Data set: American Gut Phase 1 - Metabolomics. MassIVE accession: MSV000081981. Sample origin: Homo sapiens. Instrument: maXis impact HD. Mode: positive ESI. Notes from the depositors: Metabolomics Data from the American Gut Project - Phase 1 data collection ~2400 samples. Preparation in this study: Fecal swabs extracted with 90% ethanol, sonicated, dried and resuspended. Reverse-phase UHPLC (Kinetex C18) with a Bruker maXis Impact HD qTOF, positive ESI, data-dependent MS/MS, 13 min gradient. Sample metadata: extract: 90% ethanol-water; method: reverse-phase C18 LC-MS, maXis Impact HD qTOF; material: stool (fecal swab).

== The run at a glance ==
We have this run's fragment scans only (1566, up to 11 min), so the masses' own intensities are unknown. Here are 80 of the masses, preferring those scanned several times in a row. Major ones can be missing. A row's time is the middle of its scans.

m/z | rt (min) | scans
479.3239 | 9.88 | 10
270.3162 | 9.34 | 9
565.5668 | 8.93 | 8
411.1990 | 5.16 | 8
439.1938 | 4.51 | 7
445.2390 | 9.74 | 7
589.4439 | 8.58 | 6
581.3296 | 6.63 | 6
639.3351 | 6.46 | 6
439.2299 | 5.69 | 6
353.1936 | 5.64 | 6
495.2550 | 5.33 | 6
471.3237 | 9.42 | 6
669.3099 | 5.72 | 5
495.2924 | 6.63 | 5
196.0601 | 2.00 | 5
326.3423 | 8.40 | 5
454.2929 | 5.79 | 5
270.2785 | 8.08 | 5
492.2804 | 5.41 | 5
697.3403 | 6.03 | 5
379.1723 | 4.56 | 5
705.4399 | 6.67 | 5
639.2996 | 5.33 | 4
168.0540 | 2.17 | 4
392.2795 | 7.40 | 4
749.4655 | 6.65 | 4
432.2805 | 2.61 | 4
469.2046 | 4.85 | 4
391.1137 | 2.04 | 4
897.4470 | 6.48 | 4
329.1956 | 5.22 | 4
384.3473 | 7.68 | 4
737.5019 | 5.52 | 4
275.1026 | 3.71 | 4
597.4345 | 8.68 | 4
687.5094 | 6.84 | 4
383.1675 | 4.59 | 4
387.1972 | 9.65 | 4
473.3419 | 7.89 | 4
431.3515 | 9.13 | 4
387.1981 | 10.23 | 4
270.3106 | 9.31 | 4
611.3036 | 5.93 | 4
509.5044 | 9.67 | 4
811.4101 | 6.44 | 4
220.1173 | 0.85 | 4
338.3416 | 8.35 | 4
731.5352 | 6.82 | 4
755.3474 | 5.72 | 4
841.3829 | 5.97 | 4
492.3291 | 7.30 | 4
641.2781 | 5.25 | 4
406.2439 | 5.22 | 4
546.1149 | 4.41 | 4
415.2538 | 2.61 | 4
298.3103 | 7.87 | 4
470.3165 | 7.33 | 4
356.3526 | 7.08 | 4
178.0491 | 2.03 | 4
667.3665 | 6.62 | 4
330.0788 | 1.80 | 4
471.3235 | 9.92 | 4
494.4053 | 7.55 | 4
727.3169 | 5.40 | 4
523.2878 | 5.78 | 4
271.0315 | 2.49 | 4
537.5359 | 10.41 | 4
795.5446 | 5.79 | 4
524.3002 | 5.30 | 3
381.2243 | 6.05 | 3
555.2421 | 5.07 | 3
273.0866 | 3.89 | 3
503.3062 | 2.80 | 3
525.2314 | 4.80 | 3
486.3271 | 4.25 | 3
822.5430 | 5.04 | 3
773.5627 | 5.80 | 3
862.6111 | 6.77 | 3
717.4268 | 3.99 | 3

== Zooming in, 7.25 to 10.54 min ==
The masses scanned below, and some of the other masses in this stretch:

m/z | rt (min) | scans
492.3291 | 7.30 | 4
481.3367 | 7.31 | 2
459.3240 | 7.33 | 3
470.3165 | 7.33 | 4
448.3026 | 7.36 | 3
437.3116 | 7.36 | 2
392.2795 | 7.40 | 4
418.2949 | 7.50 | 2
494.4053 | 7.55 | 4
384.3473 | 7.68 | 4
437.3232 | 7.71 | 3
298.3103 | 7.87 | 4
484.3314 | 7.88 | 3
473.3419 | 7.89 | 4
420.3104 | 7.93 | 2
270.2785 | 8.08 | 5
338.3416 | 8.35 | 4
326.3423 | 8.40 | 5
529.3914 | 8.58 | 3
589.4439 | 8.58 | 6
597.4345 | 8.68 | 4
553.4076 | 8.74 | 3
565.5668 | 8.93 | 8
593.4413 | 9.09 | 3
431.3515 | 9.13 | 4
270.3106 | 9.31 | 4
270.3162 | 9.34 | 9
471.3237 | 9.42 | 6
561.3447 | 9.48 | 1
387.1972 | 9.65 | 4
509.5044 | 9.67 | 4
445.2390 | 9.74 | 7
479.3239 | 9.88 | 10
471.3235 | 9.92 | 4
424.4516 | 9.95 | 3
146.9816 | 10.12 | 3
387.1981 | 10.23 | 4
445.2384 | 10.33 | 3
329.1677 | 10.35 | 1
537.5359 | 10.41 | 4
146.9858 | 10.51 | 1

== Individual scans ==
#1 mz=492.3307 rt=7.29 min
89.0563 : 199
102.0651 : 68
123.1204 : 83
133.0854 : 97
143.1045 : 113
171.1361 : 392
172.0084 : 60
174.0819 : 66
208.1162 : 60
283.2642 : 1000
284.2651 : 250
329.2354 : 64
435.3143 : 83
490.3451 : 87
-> Tentative composition C28H46NO6+. A better scan would help confirm this. (p = 0.76)

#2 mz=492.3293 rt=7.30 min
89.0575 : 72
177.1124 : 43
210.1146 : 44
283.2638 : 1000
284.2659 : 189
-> Tentative composition C28H46NO6+. A better scan would help confirm this. (p = 0.77)

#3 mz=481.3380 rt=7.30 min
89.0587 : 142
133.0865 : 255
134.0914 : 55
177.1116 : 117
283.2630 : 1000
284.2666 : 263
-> Fragments with one fitting formula: 133.0865 C6H13O3+, 89.0587 C4H9O2+. Possible markers: 133.0865 (polyethylene glycol unit).

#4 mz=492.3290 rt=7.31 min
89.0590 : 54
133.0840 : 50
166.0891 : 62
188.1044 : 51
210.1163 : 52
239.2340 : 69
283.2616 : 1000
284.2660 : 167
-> Tentative composition C28H46NO6+. A better scan would help confirm this. (p = 0.79)

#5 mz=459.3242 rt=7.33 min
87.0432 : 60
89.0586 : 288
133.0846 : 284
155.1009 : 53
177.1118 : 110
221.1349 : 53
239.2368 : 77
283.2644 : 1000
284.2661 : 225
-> Fragments with one fitting formula: 89.0586 C4H9O2+, 87.0432 C4H7O2+. Possible markers: 89.0586 (polyethylene glycol unit).

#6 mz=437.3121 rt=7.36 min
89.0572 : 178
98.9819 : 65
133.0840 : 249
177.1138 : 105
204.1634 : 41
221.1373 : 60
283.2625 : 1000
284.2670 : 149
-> Tentative composition C22H45O8+. A better scan would help confirm this. (p = 0.67)

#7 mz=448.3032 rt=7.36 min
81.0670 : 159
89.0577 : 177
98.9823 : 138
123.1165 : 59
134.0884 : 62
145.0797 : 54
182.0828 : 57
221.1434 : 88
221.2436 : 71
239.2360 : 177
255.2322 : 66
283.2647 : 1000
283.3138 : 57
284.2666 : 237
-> Composition C26H42NO5+; not identified further. A better scan would help confirm this.

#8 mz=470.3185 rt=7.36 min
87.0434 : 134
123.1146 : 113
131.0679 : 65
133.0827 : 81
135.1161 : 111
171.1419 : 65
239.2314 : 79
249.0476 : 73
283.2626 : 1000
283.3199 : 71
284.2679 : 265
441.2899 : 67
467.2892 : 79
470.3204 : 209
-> Fragments with one fitting formula: 135.1161 C10H15+, 87.0434 C4H7O2+.

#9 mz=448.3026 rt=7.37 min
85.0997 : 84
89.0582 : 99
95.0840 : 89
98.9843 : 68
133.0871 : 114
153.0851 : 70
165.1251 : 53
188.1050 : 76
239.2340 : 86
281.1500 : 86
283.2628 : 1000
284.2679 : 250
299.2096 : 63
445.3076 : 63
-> Tentative composition C26H42NO5+. A better scan would help confirm this. (p = 0.87)

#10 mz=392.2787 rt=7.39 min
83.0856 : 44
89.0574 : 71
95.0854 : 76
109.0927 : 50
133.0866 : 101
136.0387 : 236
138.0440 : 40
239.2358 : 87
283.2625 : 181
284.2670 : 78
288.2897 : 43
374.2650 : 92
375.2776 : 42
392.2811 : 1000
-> Assigned product ions: 283.2625 C18H35O2+, 239.2358 C16H31O+, 136.0387 C7H6NO2+, 95.0854 C7H11+. Likely formula C23H37NO4 ([M+H]+, ion C23H38NO4+). (p = 0.83).
Chance of each structure for C23H37NO4 [M+H]+: 0.08 CCCCCCCCCCCCCCCC(=O)OCc1cccc([N+](=O)[O-])c1 (in silico); 0.05 4-(hexadecanoylamino)-2-hydroxybenzoic acid, CCCCCCCCCCCCCCCC(=O)Nc1ccc(C(=O)O)c(O)c1; 0.03 (4-nitrophenyl)methyl hexadecanoate, CCCCCCCCCCCCCCCC(=O)OCc1ccc([N+](=O)[O-])cc1; 0.84 not listed

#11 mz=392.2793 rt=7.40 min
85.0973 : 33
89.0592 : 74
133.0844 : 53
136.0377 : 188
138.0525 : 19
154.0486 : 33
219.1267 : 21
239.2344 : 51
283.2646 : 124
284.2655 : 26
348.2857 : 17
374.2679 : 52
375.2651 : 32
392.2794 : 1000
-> Mass differences fit H2O to 374.2679. Composition C23H38NO4+; not identified further. A better scan would help confirm this.

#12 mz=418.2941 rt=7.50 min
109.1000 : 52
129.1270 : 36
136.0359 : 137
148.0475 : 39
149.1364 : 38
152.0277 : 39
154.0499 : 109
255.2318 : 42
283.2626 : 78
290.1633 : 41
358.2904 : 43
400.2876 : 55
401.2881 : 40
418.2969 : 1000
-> Tentative composition C25H40NO4+.

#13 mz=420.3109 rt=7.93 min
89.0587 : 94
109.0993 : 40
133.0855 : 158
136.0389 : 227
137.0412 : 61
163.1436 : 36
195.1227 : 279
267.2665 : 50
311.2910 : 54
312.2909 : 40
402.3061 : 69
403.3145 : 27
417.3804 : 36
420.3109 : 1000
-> Fragment formulas: 312.2909 C19H38NO2+, 267.2665 C18H35O+, 136.0389 C7H6NO2+. Likely formula C25H41NO4 ([M+H]+, ion C25H42NO4+).

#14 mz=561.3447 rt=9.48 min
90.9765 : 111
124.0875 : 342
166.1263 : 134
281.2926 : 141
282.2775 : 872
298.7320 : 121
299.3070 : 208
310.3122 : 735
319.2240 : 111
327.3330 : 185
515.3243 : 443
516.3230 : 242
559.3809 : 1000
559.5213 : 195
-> Mass differences fit CH3NO to 516.3230.

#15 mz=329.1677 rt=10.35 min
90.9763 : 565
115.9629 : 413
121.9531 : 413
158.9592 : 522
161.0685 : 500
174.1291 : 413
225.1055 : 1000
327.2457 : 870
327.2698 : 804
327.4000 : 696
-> Tentative composition C19H25N2OS+.

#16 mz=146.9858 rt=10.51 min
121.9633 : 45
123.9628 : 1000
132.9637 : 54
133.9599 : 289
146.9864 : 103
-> Likely inorganic or metal-containing ion. (p = 0.80)

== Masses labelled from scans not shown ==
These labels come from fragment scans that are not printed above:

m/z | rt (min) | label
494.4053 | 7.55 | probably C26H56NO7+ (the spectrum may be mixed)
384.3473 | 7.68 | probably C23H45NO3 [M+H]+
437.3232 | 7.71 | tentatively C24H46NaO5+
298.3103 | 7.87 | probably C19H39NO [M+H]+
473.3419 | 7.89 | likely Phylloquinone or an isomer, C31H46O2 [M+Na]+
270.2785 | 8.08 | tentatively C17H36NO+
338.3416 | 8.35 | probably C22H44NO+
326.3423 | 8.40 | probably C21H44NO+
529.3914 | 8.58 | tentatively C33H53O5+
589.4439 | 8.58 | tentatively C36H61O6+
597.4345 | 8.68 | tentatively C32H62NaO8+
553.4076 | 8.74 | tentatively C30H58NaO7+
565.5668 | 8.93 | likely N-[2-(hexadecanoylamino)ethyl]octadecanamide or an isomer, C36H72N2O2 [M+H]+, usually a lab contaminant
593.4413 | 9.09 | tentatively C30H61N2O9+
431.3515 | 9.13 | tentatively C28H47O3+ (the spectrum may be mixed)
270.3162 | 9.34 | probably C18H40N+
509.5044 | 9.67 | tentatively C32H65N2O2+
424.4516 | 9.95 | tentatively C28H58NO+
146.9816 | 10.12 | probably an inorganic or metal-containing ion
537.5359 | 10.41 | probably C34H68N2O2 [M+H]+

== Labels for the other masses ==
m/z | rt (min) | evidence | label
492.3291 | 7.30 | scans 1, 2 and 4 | tentatively C28H46NO6+
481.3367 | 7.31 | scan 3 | unlabelled
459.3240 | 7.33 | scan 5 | unlabelled
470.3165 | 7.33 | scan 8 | unlabelled
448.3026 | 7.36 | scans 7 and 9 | probably C26H42NO5+
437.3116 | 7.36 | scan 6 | tentatively C22H45O8+
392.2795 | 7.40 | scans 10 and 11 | probably C23H37NO4 [M+H]+
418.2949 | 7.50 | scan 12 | tentatively C25H40NO4+
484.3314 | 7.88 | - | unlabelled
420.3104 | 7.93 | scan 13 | probably C25H41NO4 [M+H]+
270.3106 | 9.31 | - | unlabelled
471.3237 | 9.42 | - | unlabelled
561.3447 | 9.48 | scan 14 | unlabelled
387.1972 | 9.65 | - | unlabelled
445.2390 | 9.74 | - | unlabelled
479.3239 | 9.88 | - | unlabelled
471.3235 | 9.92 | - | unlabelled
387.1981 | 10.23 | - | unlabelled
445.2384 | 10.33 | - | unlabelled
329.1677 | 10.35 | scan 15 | tentatively C19H25N2OS+
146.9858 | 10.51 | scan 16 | probably an inorganic or metal-containing ion